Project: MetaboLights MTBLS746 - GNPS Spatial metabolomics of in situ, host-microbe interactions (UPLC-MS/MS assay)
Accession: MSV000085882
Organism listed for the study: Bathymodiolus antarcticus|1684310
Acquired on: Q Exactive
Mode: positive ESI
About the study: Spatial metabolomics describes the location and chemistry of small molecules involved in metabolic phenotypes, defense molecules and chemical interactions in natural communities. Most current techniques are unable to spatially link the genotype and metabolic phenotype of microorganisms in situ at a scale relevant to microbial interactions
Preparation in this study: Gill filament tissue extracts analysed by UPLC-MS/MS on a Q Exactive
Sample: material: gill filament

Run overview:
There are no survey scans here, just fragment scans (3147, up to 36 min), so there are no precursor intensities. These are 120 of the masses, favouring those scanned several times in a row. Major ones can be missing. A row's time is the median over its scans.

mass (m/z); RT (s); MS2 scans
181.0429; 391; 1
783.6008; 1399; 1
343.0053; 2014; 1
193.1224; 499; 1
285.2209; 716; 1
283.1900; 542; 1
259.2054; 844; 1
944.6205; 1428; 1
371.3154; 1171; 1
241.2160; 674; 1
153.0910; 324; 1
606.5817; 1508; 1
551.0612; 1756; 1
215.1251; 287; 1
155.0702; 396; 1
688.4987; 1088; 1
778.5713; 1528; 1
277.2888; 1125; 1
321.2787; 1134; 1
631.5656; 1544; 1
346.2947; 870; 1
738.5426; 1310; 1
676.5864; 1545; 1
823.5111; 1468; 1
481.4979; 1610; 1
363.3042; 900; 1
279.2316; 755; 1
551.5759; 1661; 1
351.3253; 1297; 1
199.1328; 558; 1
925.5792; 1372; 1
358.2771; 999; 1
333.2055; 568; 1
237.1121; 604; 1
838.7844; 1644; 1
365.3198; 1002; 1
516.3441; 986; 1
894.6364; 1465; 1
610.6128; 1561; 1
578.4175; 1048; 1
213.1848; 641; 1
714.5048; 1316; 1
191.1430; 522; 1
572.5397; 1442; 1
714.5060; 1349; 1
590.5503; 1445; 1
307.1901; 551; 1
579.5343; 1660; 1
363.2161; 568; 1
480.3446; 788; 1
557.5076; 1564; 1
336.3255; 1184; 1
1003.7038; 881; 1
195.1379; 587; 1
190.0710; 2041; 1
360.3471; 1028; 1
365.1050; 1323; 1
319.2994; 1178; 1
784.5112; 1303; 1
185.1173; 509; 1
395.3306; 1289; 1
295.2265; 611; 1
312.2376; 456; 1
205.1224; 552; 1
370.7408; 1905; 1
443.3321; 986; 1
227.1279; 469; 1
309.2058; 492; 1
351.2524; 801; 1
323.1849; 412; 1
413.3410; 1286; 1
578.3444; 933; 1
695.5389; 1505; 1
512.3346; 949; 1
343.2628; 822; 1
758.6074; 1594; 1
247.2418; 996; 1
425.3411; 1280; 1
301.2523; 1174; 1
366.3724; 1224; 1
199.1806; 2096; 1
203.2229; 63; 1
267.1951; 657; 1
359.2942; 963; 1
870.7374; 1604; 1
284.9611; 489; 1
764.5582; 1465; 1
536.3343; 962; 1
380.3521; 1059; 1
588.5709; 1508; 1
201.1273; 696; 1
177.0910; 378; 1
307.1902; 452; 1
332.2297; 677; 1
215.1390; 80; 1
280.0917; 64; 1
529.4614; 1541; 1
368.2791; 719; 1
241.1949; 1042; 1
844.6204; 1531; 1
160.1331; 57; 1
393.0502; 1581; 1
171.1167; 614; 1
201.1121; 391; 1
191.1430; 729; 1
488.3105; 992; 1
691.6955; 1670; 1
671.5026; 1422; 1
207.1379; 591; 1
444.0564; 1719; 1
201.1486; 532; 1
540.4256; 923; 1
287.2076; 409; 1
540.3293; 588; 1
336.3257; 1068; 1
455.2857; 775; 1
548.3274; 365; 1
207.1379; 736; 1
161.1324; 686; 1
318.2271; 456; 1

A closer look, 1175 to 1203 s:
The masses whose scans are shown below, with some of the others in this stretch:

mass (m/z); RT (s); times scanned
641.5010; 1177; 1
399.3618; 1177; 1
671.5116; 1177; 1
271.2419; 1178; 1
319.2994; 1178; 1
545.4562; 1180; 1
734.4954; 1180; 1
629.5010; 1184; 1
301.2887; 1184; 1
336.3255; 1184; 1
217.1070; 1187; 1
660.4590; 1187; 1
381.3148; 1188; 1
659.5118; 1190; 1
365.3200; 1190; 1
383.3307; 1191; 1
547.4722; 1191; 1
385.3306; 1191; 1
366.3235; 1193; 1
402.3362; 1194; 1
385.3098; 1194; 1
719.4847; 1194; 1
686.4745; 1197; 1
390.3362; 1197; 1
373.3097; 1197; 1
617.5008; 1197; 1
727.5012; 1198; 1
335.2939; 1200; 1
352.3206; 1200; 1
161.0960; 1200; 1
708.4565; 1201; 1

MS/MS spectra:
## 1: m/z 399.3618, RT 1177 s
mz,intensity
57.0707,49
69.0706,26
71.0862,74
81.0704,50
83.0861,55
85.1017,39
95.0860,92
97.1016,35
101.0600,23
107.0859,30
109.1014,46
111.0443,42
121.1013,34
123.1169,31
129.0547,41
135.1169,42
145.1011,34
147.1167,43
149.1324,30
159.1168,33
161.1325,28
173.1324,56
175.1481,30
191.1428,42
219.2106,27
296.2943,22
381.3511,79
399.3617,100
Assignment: C28H47O+; most likely C28H46O as [M+H]+. No structure assigned. Confidence 0.72. Likely class: Steroids and steroid derivatives.
Possible structures for C28H46O [M+H]+ (probability):
  CC(C)CC=CC(C)C1CCC2C3=CCC4C(C)C(O)CCC4(C)C3CCC21C: 0.17
  27-Nor-4alpha-methyl-5alpha-ergosta-8(14),22-dien-3beta-ol, CCC(C)C=CC(C)C1CCC2=C3CCC4C(C)C(O)CCC4(C)C3CCC21C: 0.05
  episterol, C=C(CCC(C)C1CCC2C3=CCC4CC(O)CCC4(C)C3CCC21C)C(C)C: 0.03
  none of these: 0.75
Assigned peaks:
  399.3617: C28H47O+ (precursor)
  219.2106: C16H27+
  191.1428: C13H19O+
  175.1481: C13H19+
  173.1324: C13H17+
  161.1325: C12H17+
  159.1168: C12H15+
  149.1324: C11H17+
  147.1167: C11H15+
  145.1011: C11H13+
  135.1169: C10H15+
  123.1169: C9H15+
  109.1014: C8H13+
  107.0859: C8H11+
  97.1016: C7H13+
  95.0860: C7H11+
  85.1017: C6H13+
  83.0861: C6H11+
  81.0704: C6H9+
  71.0862: C5H11+
  69.0706: C5H9+
  57.0707: C4H9+

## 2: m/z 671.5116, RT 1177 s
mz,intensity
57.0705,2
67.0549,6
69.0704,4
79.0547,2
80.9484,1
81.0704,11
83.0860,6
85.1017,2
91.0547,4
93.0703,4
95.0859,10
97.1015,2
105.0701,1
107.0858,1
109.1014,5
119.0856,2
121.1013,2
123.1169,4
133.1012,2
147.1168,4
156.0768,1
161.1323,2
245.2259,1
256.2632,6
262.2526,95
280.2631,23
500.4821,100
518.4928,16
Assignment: Ion formula probably C37H72N2O6P+.

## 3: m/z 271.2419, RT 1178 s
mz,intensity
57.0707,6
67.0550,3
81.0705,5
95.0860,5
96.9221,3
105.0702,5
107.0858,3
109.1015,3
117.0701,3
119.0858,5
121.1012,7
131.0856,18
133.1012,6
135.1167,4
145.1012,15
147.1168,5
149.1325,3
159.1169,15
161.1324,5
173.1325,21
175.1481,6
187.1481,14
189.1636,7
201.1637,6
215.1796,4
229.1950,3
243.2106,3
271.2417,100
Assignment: The ion is C20H31+. Confidence 1.00.
Assigned peaks:
  271.2417: C20H31+ (precursor)
  243.2106: C18H27+
  229.1950: C17H25+
  215.1796: C16H23+
  201.1637: C15H21+
  189.1636: C14H21+
  187.1481: C14H19+
  175.1481: C13H19+
  173.1325: C13H17+
  161.1324: C12H17+
  159.1169: C12H15+
  149.1325: C11H17+
  147.1168: C11H15+
  145.1012: C11H13+
  135.1167: C10H15+
  133.1012: C10H13+
  131.0856: C10H11+
  119.0858: C9H11+
  117.0701: C9H9+
  109.1015: C8H13+
  107.0858: C8H11+
  105.0702: C8H9+
  95.0860: C7H11+
  81.0705: C6H9+
  67.0550: C5H7+
  57.0707: C4H9+

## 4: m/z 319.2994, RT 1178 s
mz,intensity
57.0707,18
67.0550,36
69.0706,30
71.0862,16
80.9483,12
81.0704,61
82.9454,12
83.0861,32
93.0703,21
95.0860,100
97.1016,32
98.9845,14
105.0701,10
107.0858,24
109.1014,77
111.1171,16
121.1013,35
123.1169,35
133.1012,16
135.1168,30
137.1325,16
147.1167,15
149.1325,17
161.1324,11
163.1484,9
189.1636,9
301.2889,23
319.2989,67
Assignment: C22H39O+; most likely C22H40O2 as [M+H-H2O]+. No structure assigned. Confidence 0.83. Likely class: Fatty Acyls.
Assigned peaks:
  319.2989: C22H39O+ (precursor)
  301.2889: C22H37+
  189.1636: C14H21+
  163.1484: C12H19+
  161.1324: C12H17+
  149.1325: C11H17+
  147.1167: C11H15+
  137.1325: C10H17+
  135.1168: C10H15+
  133.1012: C10H13+
  123.1169: C9H15+
  111.1171: C8H15+
  109.1014: C8H13+
  107.0858: C8H11+
  105.0701: C8H9+
  97.1016: C7H13+
  95.0860: C7H11+
  93.0703: C7H9+
  83.0861: C6H11+
  81.0704: C6H9+
  71.0862: C5H11+
  69.0706: C5H9+
  67.0550: C5H7+
  57.0707: C4H9+

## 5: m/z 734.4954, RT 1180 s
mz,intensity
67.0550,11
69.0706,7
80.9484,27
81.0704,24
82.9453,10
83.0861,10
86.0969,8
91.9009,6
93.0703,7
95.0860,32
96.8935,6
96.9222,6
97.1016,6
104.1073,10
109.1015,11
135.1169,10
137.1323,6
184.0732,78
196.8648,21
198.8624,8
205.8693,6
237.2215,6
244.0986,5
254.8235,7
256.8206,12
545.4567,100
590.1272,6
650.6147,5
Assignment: Ion formula probably C38H73NO10P+. Confidence 0.74. Likely class: Glycerophospholipids.
Assigned peaks:
  545.4567: C35H61O4+
  237.2215: C16H29O+
  184.0732: C5H15NO4P+
  137.1323: C10H17+
  135.1169: C10H15+
  109.1015: C8H13+
  97.1016: C7H13+
  95.0860: C7H11+
  93.0703: C7H9+
  83.0861: C6H11+
  81.0704: C6H9+
  69.0706: C5H9+
  67.0550: C5H7+

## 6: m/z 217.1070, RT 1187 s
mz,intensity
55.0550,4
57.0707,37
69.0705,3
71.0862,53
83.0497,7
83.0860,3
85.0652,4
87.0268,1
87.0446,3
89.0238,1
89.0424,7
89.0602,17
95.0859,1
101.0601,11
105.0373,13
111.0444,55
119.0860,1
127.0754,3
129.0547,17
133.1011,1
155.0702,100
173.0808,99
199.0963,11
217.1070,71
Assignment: The ion is C10H17O5+. Confidence 0.99.
Assigned peaks:
  217.1070: C10H17O5+ (precursor)
  199.0963: C10H15O4+
  173.0808: C8H13O4+
  155.0702: C8H11O3+
  129.0547: C6H9O3+
  111.0444: C6H7O2+
  101.0601: C5H9O2+
  89.0602: C4H9O2+
  83.0497: C5H7O+
  71.0862: C5H11+
  57.0707: C4H9+

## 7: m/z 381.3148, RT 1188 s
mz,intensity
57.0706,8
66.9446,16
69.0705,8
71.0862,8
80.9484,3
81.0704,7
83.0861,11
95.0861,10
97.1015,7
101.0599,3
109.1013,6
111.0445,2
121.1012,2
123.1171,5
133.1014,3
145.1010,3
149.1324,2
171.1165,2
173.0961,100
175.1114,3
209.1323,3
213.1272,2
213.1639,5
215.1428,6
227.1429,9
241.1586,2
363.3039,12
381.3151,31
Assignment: The ion is best explained as C27H41O+.
Assigned peaks:
  381.3151: C27H41O+ (precursor)
  227.1429: C16H19O+
  215.1428: C15H19O+
  213.1639: C16H21+
  173.0961: C12H13O+
  123.1171: C9H15+
  109.1013: C8H13+
  97.1015: C7H13+
  95.0861: C7H11+
  83.0861: C6H11+
  81.0704: C6H9+
  71.0862: C5H11+
  69.0705: C5H9+
  57.0706: C4H9+

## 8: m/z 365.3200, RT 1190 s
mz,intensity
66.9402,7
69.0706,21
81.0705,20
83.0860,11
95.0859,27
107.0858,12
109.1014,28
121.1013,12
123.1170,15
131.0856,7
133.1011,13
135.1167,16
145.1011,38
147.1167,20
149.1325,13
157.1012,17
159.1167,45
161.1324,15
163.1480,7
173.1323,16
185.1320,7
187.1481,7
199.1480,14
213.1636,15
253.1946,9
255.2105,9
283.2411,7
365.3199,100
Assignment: The ion is C27H41+. Confidence 0.99.
Possible structures for C27H44O2 [M+H-2H2O]+ (probability):
  CC(C)=CCCC(C)C1CCC2C3C(O)C=C4CC(O)CCC4(C)C3CCC12C: 0.09
  cholesta-5,7-dien-3beta,25-diol, CC(CCCC(C)(C)O)C1CCC2C3=CC=C4CC(O)CCC4(C)C3CCC21C: 0.04
  none of these: 0.87
Assigned peaks:
  365.3199: C27H41+ (precursor)
  255.2105: C19H27+
  213.1636: C16H21+
  199.1480: C15H19+
  187.1481: C14H19+
  185.1320: C14H17+
  173.1323: C13H17+
  163.1480: C12H19+
  161.1324: C12H17+
  159.1167: C12H15+
  157.1012: C12H13+
  149.1325: C11H17+
  147.1167: C11H15+
  145.1011: C11H13+
  135.1167: C10H15+
  133.1011: C10H13+
  131.0856: C10H11+
  123.1170: C9H15+
  109.1014: C8H13+
  107.0858: C8H11+
  95.0859: C7H11+
  83.0860: C6H11+
  81.0705: C6H9+
  69.0706: C5H9+

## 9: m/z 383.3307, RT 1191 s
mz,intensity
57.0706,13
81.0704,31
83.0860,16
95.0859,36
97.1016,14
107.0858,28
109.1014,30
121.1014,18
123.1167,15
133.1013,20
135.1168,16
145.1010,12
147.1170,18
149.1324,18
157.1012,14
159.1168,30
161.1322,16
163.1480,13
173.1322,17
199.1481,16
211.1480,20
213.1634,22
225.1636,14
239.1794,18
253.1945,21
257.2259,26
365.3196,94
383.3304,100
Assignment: The ion is C27H43O+. Confidence 1.00. Likely class: Steroids and steroid derivatives.
Possible structures (probability):
  7-dehydrodesmosterol, CC(C)=CCCC(C)C1CCC2C3=CC=C4CC(O)CCC4(C)C3CCC21C as [M+H]+: 0.10
  7alpha,25-dihydroxycholesterol, CC(CCCC(C)(C)O)C1CCC2C3C(O)C=C4CC(O)CCC4(C)C3CCC12C as [M+H-2H2O]+: 0.06
  none of these: 0.84
Assigned peaks:
  383.3304: C27H43O+ (precursor)
  239.1794: C18H23+
  225.1636: C17H21+
  213.1634: C16H21+
  211.1480: C16H19+
  199.1481: C15H19+
  173.1322: C13H17+
  163.1480: C12H19+
  161.1322: C12H17+
  159.1168: C12H15+
  157.1012: C12H13+
  149.1324: C11H17+
  147.1170: C11H15+
  145.1010: C11H13+
  135.1168: C10H15+
  133.1013: C10H13+
  123.1167: C9H15+
  109.1014: C8H13+
  107.0858: C8H11+
  97.1016: C7H13+
  95.0859: C7H11+
  83.0860: C6H11+
  81.0704: C6H9+
  57.0706: C4H9+

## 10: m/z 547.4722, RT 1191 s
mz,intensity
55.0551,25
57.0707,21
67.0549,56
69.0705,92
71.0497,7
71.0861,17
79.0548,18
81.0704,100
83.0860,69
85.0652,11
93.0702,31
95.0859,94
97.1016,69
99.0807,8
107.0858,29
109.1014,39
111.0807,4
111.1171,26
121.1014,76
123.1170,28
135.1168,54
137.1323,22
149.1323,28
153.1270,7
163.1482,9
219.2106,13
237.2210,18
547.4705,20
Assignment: The ion is C35H63O4+. Confidence 0.99. Likely class: Glycerolipids.
Assigned peaks:
  547.4705: C35H63O4+ (precursor)
  237.2210: C16H29O+
  219.2106: C16H27+
  163.1482: C12H19+
  153.1270: C10H17O+
  149.1323: C11H17+
  137.1323: C10H17+
  135.1168: C10H15+
  123.1170: C9H15+
  111.1171: C8H15+
  111.0807: C7H11O+
  109.1014: C8H13+
  107.0858: C8H11+
  99.0807: C6H11O+
  97.1016: C7H13+
  95.0859: C7H11+
  93.0702: C7H9+
  85.0652: C5H9O+
  83.0860: C6H11+
  81.0704: C6H9+
  79.0548: C6H7+
  71.0861: C5H11+
  71.0497: C4H7O+
  69.0705: C5H9+
  67.0549: C5H7+
  57.0707: C4H9+
  55.0551: C4H7+

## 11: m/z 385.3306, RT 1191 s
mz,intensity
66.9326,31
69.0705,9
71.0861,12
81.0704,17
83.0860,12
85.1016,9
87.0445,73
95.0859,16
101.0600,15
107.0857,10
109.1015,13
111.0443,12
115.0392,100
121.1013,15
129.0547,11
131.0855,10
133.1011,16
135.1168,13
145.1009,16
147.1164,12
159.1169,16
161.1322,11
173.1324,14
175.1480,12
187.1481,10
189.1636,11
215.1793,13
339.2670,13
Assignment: Ion formula probably C23H45O4+. Confidence 0.55.
Assigned peaks:
  189.1636: C14H21+
  187.1481: C14H19+
  175.1480: C13H19+
  173.1324: C13H17+
  161.1322: C12H17+
  159.1169: C12H15+
  147.1164: C11H15+
  145.1009: C11H13+
  135.1168: C10H15+
  133.1011: C10H13+
  131.0855: C10H11+
  129.0547: C6H9O3+
  115.0392: C5H7O3+
  111.0443: C6H7O2+
  109.1015: C8H13+
  107.0857: C8H11+
  101.0600: C5H9O2+
  95.0859: C7H11+
  87.0445: C4H7O2+
  85.1016: C6H13+
  83.0860: C6H11+
  81.0704: C6H9+
  71.0861: C5H11+
  69.0705: C5H9+

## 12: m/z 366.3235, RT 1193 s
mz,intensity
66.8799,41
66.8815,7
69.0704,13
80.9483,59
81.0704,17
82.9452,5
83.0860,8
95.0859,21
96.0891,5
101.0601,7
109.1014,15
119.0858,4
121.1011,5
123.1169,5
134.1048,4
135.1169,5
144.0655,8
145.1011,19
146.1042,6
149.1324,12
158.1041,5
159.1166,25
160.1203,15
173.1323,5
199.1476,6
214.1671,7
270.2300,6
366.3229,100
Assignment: The ion is C27H41+. What was isolated is the M+1 isotope of that ion.

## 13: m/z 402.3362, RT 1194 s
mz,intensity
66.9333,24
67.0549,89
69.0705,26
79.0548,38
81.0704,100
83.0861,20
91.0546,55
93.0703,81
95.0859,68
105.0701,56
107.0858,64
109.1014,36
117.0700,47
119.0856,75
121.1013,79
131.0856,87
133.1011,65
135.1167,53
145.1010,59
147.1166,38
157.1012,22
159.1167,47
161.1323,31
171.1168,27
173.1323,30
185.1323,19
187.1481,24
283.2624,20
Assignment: The ion is C26H44NO2+. This ion alone may not settle the call. Confidence 0.92.
Assigned peaks:
  187.1481: C14H19+
  185.1323: C14H17+
  173.1323: C13H17+
  171.1168: C13H15+
  161.1323: C12H17+
  159.1167: C12H15+
  157.1012: C12H13+
  147.1166: C11H15+
  145.1010: C11H13+
  135.1167: C10H15+
  133.1011: C10H13+
  131.0856: C10H11+
  119.0856: C9H11+
  117.0700: C9H9+
  109.1014: C8H13+
  107.0858: C8H11+
  105.0701: C8H9+
  95.0859: C7H11+
  93.0703: C7H9+
  91.0546: C7H7+
  83.0861: C6H11+
  81.0704: C6H9+
  79.0548: C6H7+
  69.0705: C5H9+
  67.0549: C5H7+

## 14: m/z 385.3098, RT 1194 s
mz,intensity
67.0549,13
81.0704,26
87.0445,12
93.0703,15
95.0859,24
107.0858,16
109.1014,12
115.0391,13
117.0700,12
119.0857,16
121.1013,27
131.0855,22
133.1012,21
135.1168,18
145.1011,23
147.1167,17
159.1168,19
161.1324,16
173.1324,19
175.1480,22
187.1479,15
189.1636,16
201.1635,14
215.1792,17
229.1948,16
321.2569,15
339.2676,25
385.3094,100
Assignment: The ion is C26H41O2+. Confidence 1.00. Likely class: Steroids and steroid derivatives.
Assigned peaks:
  385.3094: C26H41O2+ (precursor)
  229.1948: C17H25+
  215.1792: C16H23+
  201.1635: C15H21+
  189.1636: C14H21+
  187.1479: C14H19+
  175.1480: C13H19+
  173.1324: C13H17+
  161.1324: C12H17+
  159.1168: C12H15+
  147.1167: C11H15+
  145.1011: C11H13+
  135.1168: C10H15+
  133.1012: C10H13+
  131.0855: C10H11+
  119.0857: C9H11+
  117.0700: C9H9+
  109.1014: C8H13+
  107.0858: C8H11+
  95.0859: C7H11+
  93.0703: C7H9+
  87.0445: C4H7O2+
  81.0704: C6H9+
  67.0549: C5H7+

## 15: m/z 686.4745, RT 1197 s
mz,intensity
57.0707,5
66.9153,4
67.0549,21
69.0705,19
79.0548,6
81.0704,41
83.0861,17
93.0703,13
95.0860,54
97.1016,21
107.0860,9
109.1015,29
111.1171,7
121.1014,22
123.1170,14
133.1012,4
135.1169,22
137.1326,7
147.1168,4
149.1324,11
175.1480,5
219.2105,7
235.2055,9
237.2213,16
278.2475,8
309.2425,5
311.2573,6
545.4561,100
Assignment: Level 3: PE 32:3 | C37H68NO8P | [M+H]+. Only the total of carbons and double bonds is known.
Assigned peaks:
  545.4561: C35H61O4+
  309.2425: C19H33O3+
  237.2213: C16H29O+
  235.2055: C16H27O+
  219.2105: C16H27+
  175.1480: C13H19+
  149.1324: C11H17+
  147.1168: C11H15+
  137.1326: C10H17+
  135.1169: C10H15+
  123.1170: C9H15+
  111.1171: C8H15+
  109.1015: C8H13+
  107.0860: C8H11+
  97.1016: C7H13+
  95.0860: C7H11+
  93.0703: C7H9+
  83.0861: C6H11+
  81.0704: C6H9+
  79.0548: C6H7+
  69.0705: C5H9+
  67.0549: C5H7+
  57.0707: C4H9+

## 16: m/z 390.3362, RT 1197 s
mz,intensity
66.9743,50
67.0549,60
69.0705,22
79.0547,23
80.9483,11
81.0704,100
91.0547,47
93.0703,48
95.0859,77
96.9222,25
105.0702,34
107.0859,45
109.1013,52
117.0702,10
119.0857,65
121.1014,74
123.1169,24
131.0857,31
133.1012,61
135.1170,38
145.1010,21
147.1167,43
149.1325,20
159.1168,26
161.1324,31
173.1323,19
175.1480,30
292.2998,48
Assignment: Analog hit: rosiptor | C=C1CCC2C(CN)C(C3(C)CCC(O)CC3CO)CCC12C | [M+H]+ | delta +68.0626 | +C5H8. (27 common, 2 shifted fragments) That gives C25H43NO2 ([M+H]+). The formula is firmer than the structure.
Assigned peaks:
  175.1480: C13H19+
  173.1323: C13H17+
  161.1324: C12H17+
  159.1168: C12H15+
  149.1325: C11H17+
  147.1167: C11H15+
  145.1010: C11H13+
  135.1170: C10H15+
  133.1012: C10H13+
  131.0857: C10H11+
  123.1169: C9H15+
  119.0857: C9H11+
  117.0702: C9H9+
  109.1013: C8H13+
  107.0859: C8H11+
  105.0702: C8H9+
  95.0859: C7H11+
  93.0703: C7H9+
  91.0547: C7H7+
  81.0704: C6H9+
  79.0547: C6H7+
  69.0705: C5H9+
  67.0549: C5H7+

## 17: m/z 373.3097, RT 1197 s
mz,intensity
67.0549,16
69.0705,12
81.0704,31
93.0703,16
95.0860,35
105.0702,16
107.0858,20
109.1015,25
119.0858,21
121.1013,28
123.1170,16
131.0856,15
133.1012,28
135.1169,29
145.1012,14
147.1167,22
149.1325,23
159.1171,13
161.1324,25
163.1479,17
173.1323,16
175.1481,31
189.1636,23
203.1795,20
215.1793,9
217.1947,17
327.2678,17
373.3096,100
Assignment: The ion is C25H41O2+. Confidence 1.00.
Possible structures (probability):
  COC(=O)CCC(C)C1CCC2C3CCC4CC(O)CCC4(C)C3CCC12C as [M+H-H2O]+: 0.38
  COC(=O)CCC(C)C1CCC2C3CCC4CCCCC4(C)C3=CCC12C as [M+H]+: 0.07
  COC(=O)CCC(C)C1CCC2C3CCC4CCC(O)CC4(C)C3CCC12C as [M+H-H2O]+: 0.03
  CC(CCC(=O)OCO)C1CCC2C3CCC4CCCCC4(C)C3CCC12C as [M+H-H2O]+: 0.03
  COC(=O)CCC(C)C1CCC2C3CCC4(O)CCCCC4(C)C3CCC12C as [M+H-H2O]+: 0.03
  none of these: 0.46
Assigned peaks:
  373.3096: C25H41O2+ (precursor)
  217.1947: C16H25+
  215.1793: C16H23+
  203.1795: C15H23+
  189.1636: C14H21+
  175.1481: C13H19+
  173.1323: C13H17+
  163.1479: C12H19+
  161.1324: C12H17+
  159.1171: C12H15+
  149.1325: C11H17+
  147.1167: C11H15+
  145.1012: C11H13+
  135.1169: C10H15+
  133.1012: C10H13+
  131.0856: C10H11+
  123.1170: C9H15+
  119.0858: C9H11+
  109.1015: C8H13+
  107.0858: C8H11+
  105.0702: C8H9+
  95.0860: C7H11+
  93.0703: C7H9+
  81.0704: C6H9+
  69.0705: C5H9+
  67.0549: C5H7+

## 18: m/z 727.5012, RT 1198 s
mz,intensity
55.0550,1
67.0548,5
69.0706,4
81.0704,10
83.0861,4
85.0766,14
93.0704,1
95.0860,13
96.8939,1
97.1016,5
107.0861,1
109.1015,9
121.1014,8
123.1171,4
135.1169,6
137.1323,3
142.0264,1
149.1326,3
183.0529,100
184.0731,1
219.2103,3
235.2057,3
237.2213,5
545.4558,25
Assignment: Tentatively the lipid PE 32:3 (C37H68NO8P, [M+CH3CN+H]+). This ion alone may not settle the call. Confidence 0.54.
Assigned peaks:
  237.2213: C16H29O+
  183.0529: C4H12N2O4P+
  135.1169: C10H15+
  123.1171: C9H15+
  109.1015: C8H13+
  97.1016: C7H13+
  95.0860: C7H11+
  85.0766: C4H9N2+
  81.0704: C6H9+
  69.0706: C5H9+
  67.0548: C5H7+

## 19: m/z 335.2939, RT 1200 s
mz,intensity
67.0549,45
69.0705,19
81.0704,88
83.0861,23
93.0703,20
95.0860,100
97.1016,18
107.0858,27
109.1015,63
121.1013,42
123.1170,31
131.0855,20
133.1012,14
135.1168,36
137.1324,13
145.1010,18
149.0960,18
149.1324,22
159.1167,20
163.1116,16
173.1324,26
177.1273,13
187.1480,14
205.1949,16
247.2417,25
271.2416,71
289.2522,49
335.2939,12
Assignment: C22H39O2+; most likely C22H38O2 as [M+H]+. No structure assigned. Confidence 0.73.
Assigned peaks:
  335.2939: C22H39O2+ (precursor)
  247.2417: C18H31+
  205.1949: C15H25+
  177.1273: C12H17O+
  173.1324: C13H17+
  163.1116: C11H15O+
  159.1167: C12H15+
  149.1324: C11H17+
  149.0960: C10H13O+
  145.1010: C11H13+
  137.1324: C10H17+
  135.1168: C10H15+
  133.1012: C10H13+
  131.0855: C10H11+
  123.1170: C9H15+
  109.1015: C8H13+
  107.0858: C8H11+
  97.1016: C7H13+
  95.0860: C7H11+
  93.0703: C7H9+
  83.0861: C6H11+
  81.0704: C6H9+
  69.0705: C5H9+
  67.0549: C5H7+

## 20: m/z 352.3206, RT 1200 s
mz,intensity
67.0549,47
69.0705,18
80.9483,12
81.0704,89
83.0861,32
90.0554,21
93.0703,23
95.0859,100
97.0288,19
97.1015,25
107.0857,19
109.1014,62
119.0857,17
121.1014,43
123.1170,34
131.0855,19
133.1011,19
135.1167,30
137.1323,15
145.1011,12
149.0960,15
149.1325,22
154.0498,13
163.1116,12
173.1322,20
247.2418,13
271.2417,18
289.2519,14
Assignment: Comes out with scan 19, and together they fit one molecule, C22H38O2, as [M+H]+ there and [M+NH4]+ here. That would make the ion C22H42NO2+.
Assigned peaks:
  247.2418: C18H31+
  173.1322: C13H17+
  163.1116: C11H15O+
  149.1325: C11H17+
  149.0960: C10H13O+
  145.1011: C11H13+
  137.1323: C10H17+
  135.1167: C10H15+
  133.1011: C10H13+
  131.0855: C10H11+
  123.1170: C9H15+
  119.0857: C9H11+
  109.1014: C8H13+
  107.0857: C8H11+
  97.1015: C7H13+
  97.0288: C5H5O2+
  95.0859: C7H11+
  93.0703: C7H9+
  83.0861: C6H11+
  81.0704: C6H9+
  69.0705: C5H9+
  67.0549: C5H7+

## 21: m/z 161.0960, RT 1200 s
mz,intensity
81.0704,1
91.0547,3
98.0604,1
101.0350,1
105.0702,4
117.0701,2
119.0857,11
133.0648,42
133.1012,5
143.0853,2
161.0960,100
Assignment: The ion is C11H13O+. Confidence 1.00.
Assigned peaks:
  161.0960: C11H13O+ (precursor)
  143.0853: C11H11+
  133.1012: C10H13+
  133.0648: C9H9O+
  119.0857: C9H11+
  117.0701: C9H9+
  105.0702: C8H9+
  91.0547: C7H7+

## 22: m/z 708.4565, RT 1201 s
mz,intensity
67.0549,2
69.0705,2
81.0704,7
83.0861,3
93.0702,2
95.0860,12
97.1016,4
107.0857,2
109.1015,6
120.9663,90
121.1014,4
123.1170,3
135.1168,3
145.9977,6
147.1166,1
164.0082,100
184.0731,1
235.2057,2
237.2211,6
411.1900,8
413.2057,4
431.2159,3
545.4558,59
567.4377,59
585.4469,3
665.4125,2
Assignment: Comes out with scan 15, and together they fit one molecule, C37H68NO8P, as [M+H]+ there and [M+Na]+ here. That would make the ion C37H68NNaO8P+.
Assigned peaks:
  545.4558: C33H62NaO4+
  237.2211: C16H29O+
  164.0082: C2H8NNaO4P+
  145.9977: C2H6NNaO3P+
  109.1015: C8H13+
  97.1016: C7H13+
  95.0860: C7H11+
  81.0704: C6H9+

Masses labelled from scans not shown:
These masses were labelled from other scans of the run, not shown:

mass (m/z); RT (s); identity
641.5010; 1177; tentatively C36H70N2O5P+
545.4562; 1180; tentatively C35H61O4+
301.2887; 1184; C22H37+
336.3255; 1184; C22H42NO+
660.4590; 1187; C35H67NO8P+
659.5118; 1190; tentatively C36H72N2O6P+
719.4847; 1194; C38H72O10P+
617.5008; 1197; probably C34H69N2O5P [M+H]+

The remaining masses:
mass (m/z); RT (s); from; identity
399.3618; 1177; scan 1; probably C28H46O [M+H]+
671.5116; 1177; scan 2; tentatively C37H72N2O6P+
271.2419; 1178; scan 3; C20H31+
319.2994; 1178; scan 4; probably C22H40O2 [M+H-H2O]+
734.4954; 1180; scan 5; tentatively C38H73NO10P+
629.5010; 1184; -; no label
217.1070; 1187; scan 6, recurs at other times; C10H17O5+ (perhaps background, or a peak's tail)
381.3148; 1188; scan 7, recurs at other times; C27H41O+ (perhaps background, or a peak's tail)
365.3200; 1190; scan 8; C27H41+
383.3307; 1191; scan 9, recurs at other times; C27H43O+ (perhaps background, or a peak's tail)
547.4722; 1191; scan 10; C35H63O4+
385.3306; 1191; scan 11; tentatively C23H45O4+
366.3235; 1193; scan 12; perhaps an isotope peak of C27H41+
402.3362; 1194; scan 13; probably C26H44NO2+
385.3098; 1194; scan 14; C26H41O2+
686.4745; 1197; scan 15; PE 32:3, C37H68NO8P [M+H]+
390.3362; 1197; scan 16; probably C25H43NO2 [M+H]+
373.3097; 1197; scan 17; C25H41O2+
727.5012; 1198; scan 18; tentatively PE 32:3, C37H68NO8P [M+CH3CN+H]+
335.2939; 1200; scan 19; probably C22H38O2 [M+H]+
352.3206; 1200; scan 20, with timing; probably [M+NH4]+ of the molecule that gives 335.2939 (C22H38O2)
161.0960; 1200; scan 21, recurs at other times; C11H13O+ (perhaps background, or a peak's tail)
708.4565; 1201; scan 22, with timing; probably [M+Na]+ of the molecule that gives 686.4745 (PE 32:3)

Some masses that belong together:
- At 1197 s, 2 masses probably come from one molecule, PE 32:3 (C37H68NO8P): 686.4745 [M+H]+ and 708.4565 [M+Na]+.
- At 1200 s, 2 masses probably come from one molecule, C22H38O2: 335.2939 [M+H]+ and 352.3206 [M+NH4]+.